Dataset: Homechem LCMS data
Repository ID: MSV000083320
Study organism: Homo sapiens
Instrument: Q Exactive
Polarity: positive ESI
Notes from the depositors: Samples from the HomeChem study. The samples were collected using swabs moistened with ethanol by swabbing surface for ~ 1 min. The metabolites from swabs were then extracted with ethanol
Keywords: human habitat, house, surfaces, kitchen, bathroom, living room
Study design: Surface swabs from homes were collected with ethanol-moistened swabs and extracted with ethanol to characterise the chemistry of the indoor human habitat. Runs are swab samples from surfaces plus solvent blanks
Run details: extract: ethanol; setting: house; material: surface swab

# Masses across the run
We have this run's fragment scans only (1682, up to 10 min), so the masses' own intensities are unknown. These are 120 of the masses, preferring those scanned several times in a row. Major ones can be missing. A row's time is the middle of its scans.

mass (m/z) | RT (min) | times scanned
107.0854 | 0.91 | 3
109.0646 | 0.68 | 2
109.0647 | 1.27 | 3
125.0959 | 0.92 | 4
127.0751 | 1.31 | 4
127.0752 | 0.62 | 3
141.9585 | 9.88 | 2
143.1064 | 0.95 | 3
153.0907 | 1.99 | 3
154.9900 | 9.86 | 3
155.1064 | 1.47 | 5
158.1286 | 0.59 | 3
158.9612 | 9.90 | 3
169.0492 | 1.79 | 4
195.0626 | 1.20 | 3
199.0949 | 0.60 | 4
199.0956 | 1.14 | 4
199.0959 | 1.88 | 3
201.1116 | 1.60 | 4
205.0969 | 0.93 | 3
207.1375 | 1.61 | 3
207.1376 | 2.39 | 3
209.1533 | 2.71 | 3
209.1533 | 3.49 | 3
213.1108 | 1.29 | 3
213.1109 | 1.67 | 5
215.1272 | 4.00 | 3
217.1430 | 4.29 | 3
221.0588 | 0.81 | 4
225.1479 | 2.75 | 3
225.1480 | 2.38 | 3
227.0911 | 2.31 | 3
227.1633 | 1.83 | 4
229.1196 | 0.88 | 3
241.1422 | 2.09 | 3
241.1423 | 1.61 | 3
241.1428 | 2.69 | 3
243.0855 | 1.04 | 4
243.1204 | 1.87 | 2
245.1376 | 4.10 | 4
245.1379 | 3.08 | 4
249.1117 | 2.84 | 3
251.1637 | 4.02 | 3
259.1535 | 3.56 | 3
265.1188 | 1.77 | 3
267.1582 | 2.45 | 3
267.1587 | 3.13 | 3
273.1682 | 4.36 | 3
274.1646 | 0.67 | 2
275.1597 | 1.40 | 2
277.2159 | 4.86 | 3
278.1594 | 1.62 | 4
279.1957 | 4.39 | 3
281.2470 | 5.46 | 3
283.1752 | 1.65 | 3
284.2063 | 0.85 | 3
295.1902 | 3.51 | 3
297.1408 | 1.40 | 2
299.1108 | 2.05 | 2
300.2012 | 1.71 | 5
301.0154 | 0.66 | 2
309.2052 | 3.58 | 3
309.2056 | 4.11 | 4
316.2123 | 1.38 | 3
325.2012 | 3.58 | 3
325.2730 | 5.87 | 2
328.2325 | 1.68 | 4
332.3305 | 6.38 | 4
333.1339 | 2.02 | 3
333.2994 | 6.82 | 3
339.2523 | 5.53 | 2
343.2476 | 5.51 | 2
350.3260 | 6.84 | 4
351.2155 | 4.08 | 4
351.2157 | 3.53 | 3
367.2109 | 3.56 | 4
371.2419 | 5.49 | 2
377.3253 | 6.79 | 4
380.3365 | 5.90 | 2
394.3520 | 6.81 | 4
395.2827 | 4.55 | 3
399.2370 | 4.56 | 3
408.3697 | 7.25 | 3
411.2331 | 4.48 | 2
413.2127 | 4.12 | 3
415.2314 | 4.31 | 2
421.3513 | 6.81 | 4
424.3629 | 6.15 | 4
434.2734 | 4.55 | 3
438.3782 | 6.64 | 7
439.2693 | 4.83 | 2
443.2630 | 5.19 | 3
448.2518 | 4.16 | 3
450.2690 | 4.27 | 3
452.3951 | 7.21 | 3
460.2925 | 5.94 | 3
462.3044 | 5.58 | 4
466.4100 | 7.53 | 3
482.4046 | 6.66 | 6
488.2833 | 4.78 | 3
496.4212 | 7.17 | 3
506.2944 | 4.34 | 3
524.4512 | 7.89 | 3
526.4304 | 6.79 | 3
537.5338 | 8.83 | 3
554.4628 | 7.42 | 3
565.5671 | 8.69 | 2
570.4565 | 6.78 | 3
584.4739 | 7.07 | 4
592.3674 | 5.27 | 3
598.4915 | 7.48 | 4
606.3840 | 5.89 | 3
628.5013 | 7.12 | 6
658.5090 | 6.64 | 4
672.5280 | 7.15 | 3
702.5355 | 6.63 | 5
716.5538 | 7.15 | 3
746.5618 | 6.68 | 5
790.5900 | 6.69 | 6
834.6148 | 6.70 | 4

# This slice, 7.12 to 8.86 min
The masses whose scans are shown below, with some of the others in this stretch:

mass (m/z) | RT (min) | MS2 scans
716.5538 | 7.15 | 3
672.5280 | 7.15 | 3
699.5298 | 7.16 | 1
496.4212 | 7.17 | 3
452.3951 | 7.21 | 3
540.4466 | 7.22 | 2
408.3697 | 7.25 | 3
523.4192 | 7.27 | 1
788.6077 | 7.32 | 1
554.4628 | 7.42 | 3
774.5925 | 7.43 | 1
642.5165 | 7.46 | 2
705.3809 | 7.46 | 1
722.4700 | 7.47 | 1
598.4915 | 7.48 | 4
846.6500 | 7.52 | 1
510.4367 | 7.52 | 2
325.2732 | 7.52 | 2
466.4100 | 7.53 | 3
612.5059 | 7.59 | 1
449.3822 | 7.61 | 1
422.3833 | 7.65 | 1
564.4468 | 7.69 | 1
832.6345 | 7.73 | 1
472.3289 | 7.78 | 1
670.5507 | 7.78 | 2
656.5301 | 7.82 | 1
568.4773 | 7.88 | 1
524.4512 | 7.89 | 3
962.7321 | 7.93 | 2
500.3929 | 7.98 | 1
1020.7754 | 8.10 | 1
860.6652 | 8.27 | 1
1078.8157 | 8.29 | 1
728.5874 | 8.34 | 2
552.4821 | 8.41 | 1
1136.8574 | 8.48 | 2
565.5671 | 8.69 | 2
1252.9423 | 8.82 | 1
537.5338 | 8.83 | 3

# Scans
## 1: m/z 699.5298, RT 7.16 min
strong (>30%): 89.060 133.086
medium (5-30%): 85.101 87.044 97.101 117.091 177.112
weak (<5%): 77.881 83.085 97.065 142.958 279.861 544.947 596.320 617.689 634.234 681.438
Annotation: By mass alone: 133.086 C6H13O3+, 117.091 C6H13O2+, 97.101 C7H13+, 89.060 C4H9O2+, 87.044 C4H7O2+, 85.101 C6H13+. No formula scored well. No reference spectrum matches.

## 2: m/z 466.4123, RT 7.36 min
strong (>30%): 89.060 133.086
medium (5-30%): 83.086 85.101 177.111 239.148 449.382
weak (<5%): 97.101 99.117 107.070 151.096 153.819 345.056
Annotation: By mass alone: 133.086 C6H13O3+, 89.060 C4H9O2+, 85.101 C6H13+, 83.086 C6H11+. No formula scored well. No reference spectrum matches.

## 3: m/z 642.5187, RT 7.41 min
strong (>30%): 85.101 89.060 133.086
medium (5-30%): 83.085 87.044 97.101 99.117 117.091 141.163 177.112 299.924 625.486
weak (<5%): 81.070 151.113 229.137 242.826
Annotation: By mass alone: 141.163 C10H21+, 133.086 C6H13O3+, 117.091 C6H13O2+, 99.117 C7H15+, 97.101 C7H13+, 89.060 C4H9O2+, 87.044 C4H7O2+, 85.101 C6H13+, 83.085 C6H11+. No formula scored well. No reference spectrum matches.

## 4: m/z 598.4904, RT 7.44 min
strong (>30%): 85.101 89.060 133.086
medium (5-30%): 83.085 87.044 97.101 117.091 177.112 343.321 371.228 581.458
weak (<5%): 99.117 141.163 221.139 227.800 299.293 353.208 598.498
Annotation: Tentatively CCCCCCCCCCCCCCCOCCOCCOCCOCCOCCOCCOCCOCCO or a related isomer (C31H64O9, [M+NH4]+). Estimated probability 0.68. Class: Organooxygen compounds.
Peaks:
  83.085 C6H11+
  85.101 C6H13+
  87.044 C4H7O2+
  97.101 C7H13+
  99.117 C7H15+
  117.091 C6H13O2+
  299.293 C19H39O2+
  371.228 C16H35O9+

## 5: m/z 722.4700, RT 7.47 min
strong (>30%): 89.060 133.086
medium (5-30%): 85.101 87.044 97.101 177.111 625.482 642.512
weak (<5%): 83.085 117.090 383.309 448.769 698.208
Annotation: Neutral losses: SO3 to 642.512. By mass alone: 133.086 C6H13O3+, 97.101 C7H13+, 89.060 C4H9O2+, 87.044 C4H7O2+, 85.101 C6H13+. No formula scored well. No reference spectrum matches.

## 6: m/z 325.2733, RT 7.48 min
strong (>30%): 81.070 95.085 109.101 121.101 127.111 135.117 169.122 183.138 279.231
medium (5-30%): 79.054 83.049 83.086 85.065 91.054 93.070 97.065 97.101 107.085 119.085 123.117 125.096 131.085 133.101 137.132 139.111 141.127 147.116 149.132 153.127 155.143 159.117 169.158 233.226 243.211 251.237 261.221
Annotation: C20H37O3+; most likely C20H36O3 as [M+H]+. No structure assigned. Estimated probability 0.87. Class: Fatty Acyls.
Peaks:
  79.054 C6H7+
  81.070 C6H9+
  83.049 C5H7O+
  83.086 C6H11+
  85.065 C5H9O+
  91.054 C7H7+
  93.070 C7H9+
  95.085 C7H11+
  97.065 C6H9O+
  97.101 C7H13+
  107.085 C8H11+
  109.101 C8H13+
  119.085 C9H11+
  121.101 C9H13+
  123.117 C9H15+
  125.096 C8H13O+
  127.111 C8H15O+
  131.085 C10H11+
  133.101 C10H13+
  135.117 C10H15+
  137.132 C10H17+
  139.111 C9H15O+
  141.127 C9H17O+
  147.116 C11H15+
  149.132 C11H17+
  153.127 C10H17O+
  155.143 C10H19O+
  159.117 C12H15+
  169.122 C10H17O2+
  169.158 C11H21O+
  183.138 C11H19O2+
  233.226 C17H29+ (C3H8O3 lost)
  243.211 C18H27+
  251.237 C17H31O+ (C3H6O2 lost)
  261.221 C18H29O+
  279.231 C18H31O2+ (C2H6O lost)

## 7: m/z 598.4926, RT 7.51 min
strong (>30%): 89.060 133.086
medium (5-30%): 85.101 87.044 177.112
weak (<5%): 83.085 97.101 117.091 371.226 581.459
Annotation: By mass alone: 133.086 C6H13O3+, 89.060 C4H9O2+, 87.044 C4H7O2+, 85.101 C6H13+. No formula scored well. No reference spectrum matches.

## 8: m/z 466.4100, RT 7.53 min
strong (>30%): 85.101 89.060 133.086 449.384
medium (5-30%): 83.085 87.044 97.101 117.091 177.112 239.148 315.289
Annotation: Tentatively CCCCCCCCCCCCCCCOCCOCCOCCOCCOCCO or a related isomer (C25H52O6, [M+NH4]+). Estimated probability 0.53. Class: Organooxygen compounds.
Peaks:
  83.085 C6H11+
  85.101 C6H13+
  87.044 C4H7O2+
  97.101 C7H13+
  117.091 C6H13O2+
  239.148 C10H23O6+
  449.384 C25H53O6+ (NH3 lost)

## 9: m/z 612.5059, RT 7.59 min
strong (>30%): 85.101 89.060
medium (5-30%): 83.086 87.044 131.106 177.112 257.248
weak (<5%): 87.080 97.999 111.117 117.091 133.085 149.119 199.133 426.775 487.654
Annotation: Tentatively CCCCCCCCCCCCCCCCOCCOCCOCCOCCOCCOCCOCCOCCO or a related isomer (C32H66O9, [M+NH4]+). Estimated probability 0.52. Class: Organooxygen compounds.
Peaks:
  83.086 C6H11+
  85.101 C6H13+
  87.044 C4H7O2+
  111.117 C8H15+
  117.091 C6H13O2+
  131.106 C7H15O2+
  199.133 C11H19O3+
  257.248 C16H33O2+

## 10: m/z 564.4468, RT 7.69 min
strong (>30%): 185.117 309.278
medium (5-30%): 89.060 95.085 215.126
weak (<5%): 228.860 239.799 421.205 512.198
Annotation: Tentative formulas, best first: C30H62NO8+ 0.81. Assuming C30H62NO8+: fragments: 309.278 C20H37O2+, 215.126 C11H19O4+, 185.117 C10H17O3+, 95.085 C7H11+. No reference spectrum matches.

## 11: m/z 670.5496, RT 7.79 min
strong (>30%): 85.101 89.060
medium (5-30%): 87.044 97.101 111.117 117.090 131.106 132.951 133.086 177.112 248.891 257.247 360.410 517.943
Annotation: Tentatively CCCCCCCCCCCCCCOCC(C)OCC(C)OCC(C)OCCOCCOCCOCCOCCOCCO or a related isomer (C35H72O10, [M+NH4]+). Estimated probability 0.51. Class: Organooxygen compounds.
Peaks:
  85.101 C6H13+
  87.044 C4H7O2+
  97.101 C7H13+
  111.117 C8H15+
  117.090 C6H13O2+
  131.106 C7H15O2+
  257.247 C16H33O2+

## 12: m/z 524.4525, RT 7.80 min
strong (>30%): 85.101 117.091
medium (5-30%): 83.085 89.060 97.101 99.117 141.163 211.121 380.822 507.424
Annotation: C28H62NO7+; most likely C28H58O7 as [M+NH4]+. No structure assigned. Estimated probability 0.83. Class: Organooxygen compounds. This scan alone may not settle the call.
Peaks:
  83.085 C6H11+
  85.101 C6H13+
  97.101 C7H13+
  99.117 C7H15+
  117.091 C6H13O2+
  141.163 C10H21+
  507.424 C28H59O7+ (NH3 lost)
Candidates for C28H58O7 [M+NH4]+, with the chance of each:
  CCCCCCCCCCOCC(C)OCC(C)OCC(C)OCC(C)OCC(C)OCC(C)O (in silico), p=0.09
  CCCCCCCCCCCCCCCCOCCOCCOCCOCCOCCOCCO, p=0.04
  CCCCCCCCCCCCCOCC(C)OCC(C)OCC(C)OCCOCCOCCO, p=0.03
  something else, p=0.84

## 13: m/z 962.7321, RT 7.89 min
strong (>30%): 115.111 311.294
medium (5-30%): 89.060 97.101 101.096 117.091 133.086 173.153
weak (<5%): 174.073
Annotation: Best ion formula, uncertain: C49H104NO16+. This scan alone may not settle the call. Estimated probability 0.71.
Peaks:
  89.060 C4H9O2+
  97.101 C7H13+
  101.096 C6H13O+
  115.111 C7H15O+
  117.091 C6H13O2+
  133.086 C6H13O3+
  173.153 C10H21O2+
  311.294 C20H39O2+

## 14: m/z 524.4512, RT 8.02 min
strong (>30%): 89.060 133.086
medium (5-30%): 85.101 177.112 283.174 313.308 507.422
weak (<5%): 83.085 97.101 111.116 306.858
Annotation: Tentatively CCCCCCCCCCCCCCCCOCCOCCOCCOCCOCCOCCO or a related isomer (C28H58O7, [M+NH4]+). Estimated probability 0.56. Class: Organooxygen compounds.
Peaks:
  83.085 C6H11+
  85.101 C6H13+
  283.174 C12H27O7+
  507.422 C28H59O7+ (NH3 lost)

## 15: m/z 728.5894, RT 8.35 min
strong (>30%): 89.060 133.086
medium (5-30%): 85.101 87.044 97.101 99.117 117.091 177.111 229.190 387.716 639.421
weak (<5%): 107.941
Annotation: Tentatively CCCCCCCCCCCCCCCCCCOCCOCCOCCOCCOCCOCCOCCOCCOCCOCCO or a related isomer (C38H78O11, [M+NH4]+). Estimated probability 0.51. Class: Organooxygen compounds.
Peaks:
  85.101 C6H13+
  87.044 C4H7O2+
  97.101 C7H13+
  99.117 C7H15+
  117.091 C6H13O2+

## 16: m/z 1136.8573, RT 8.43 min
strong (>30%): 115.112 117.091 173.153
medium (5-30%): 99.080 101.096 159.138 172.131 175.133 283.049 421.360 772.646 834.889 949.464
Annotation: By mass alone: 173.153 C10H21O2+, 159.138 C9H19O2+, 117.091 C6H13O2+, 115.112 C7H15O+, 101.096 C6H13O+. No formula scored well. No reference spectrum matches.

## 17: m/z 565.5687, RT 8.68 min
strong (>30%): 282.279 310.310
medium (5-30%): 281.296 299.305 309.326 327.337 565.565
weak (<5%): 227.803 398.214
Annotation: Likely N-[2-(hexadecanoylamino)ethyl]octadecanamide, CCCCCCCCCCCCCCCCCC(=O)NCCNC(=O)CCCCCCCCCCCCCCC or a close isomer (C36H72N2O2, [M+H]+). Estimated probability 0.73. Class: Fatty Acyls.
Peaks:
  281.296 C18H37N2+
  282.279 C18H36NO+
  299.305 C18H39N2O+
  309.326 C20H41N2+
  310.310 C20H40NO+
  327.337 C20H43N2O+
  565.565 precursor

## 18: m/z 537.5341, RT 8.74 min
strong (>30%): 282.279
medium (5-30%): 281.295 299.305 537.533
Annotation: Likely N-[2-(hexadecanoylamino)ethyl]hexadecanamide, CCCCCCCCCCCCCCCC(=O)NCCNC(=O)CCCCCCCCCCCCCCC or a close isomer (C34H68N2O2, [M+H]+). Estimated probability 0.73. Class: Fatty Acyls.
Peaks:
  281.295 C18H37N2+
  282.279 C18H36NO+
  299.305 C18H39N2O+
  537.533 precursor

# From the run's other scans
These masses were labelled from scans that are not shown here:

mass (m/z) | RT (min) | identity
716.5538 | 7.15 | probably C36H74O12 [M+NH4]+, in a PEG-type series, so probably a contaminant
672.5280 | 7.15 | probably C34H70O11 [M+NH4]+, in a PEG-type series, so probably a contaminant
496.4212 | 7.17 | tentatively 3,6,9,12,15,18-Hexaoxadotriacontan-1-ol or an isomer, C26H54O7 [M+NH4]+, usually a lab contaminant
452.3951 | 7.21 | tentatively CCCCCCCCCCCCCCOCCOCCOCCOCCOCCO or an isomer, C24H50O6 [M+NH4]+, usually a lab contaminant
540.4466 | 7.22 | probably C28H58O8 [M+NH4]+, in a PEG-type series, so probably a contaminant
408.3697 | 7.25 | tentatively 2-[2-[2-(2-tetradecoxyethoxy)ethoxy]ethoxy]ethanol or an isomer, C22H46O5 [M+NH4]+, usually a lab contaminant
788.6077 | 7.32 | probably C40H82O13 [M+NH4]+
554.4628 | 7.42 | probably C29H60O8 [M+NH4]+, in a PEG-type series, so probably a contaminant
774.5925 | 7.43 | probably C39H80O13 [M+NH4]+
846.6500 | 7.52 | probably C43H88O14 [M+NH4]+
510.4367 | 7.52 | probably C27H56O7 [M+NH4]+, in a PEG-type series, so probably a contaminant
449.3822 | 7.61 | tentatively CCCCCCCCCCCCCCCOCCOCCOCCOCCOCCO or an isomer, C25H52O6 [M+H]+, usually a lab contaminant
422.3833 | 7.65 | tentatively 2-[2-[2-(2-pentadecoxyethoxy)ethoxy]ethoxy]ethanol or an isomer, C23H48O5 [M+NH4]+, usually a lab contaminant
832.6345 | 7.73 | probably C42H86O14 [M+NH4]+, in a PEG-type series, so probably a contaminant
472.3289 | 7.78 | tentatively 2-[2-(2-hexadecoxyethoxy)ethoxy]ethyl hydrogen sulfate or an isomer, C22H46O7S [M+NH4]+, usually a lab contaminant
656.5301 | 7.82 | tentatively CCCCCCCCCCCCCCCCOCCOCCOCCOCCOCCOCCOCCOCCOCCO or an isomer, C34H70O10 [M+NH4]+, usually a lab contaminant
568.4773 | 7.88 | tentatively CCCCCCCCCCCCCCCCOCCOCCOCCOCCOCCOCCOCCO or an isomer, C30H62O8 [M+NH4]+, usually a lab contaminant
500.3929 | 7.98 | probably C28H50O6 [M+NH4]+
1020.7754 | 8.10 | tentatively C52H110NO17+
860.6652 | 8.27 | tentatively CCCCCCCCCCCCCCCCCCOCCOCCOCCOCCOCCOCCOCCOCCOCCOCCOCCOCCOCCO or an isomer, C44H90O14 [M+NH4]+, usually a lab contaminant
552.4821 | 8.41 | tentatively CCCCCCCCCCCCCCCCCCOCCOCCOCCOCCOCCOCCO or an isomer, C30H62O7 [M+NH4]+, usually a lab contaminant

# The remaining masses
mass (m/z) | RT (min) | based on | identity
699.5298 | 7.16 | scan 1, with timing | probably [M+H]+ of the molecule that gives 716.5538 (C36H74O12), in a PEG-type series, so probably a contaminant
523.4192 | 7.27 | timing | probably [M+H]+ of the molecule that gives 540.4466 (C28H58O8), in a PEG-type series, so probably a contaminant
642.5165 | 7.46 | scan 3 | unknown
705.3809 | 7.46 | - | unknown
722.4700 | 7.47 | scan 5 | unknown
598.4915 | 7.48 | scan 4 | tentatively CCCCCCCCCCCCCCCOCCOCCOCCOCCOCCOCCOCCOCCO or an isomer, C31H64O9 [M+NH4]+, usually a lab contaminant
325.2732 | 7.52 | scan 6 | probably C20H36O3 [M+H]+
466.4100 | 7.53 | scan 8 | tentatively CCCCCCCCCCCCCCCOCCOCCOCCOCCOCCO or an isomer, C25H52O6 [M+NH4]+, usually a lab contaminant
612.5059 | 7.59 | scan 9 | tentatively CCCCCCCCCCCCCCCCOCCOCCOCCOCCOCCOCCOCCOCCO or an isomer, C32H66O9 [M+NH4]+, usually a lab contaminant
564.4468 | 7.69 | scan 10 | unknown
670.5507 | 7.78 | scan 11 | tentatively CCCCCCCCCCCCCCOCC(C)OCC(C)OCC(C)OCCOCCOCCOCCOCCOCCO or an isomer, C35H72O10 [M+NH4]+, usually a lab contaminant
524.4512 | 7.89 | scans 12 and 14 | tentatively CCCCCCCCCCCCCCCCOCCOCCOCCOCCOCCOCCO or an isomer, C28H58O7 [M+NH4]+, usually a lab contaminant
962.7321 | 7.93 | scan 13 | tentatively C49H104NO16+
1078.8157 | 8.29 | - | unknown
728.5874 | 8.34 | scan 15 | tentatively CCCCCCCCCCCCCCCCCCOCCOCCOCCOCCOCCOCCOCCOCCOCCOCCO or an isomer, C38H78O11 [M+NH4]+, usually a lab contaminant
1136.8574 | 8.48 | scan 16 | unknown
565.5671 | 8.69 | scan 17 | likely N-[2-(hexadecanoylamino)ethyl]octadecanamide or an isomer, C36H72N2O2 [M+H]+, usually a lab contaminant
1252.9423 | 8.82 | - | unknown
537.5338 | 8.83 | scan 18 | likely N-[2-(hexadecanoylamino)ethyl]hexadecanamide or an isomer, C34H68N2O2 [M+H]+, usually a lab contaminant

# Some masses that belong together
- At 7.15 min, 2 masses probably come from one molecule, C36H74O12, in a PEG-type series, so probably a contaminant: 716.5538 [M+NH4]+ and 699.5298 [M+H]+.
- At 7.22 min, 2 masses probably come from one molecule, C28H58O8, in a PEG-type series, so probably a contaminant: 540.4466 [M+NH4]+ and 523.4192 [M+H]+.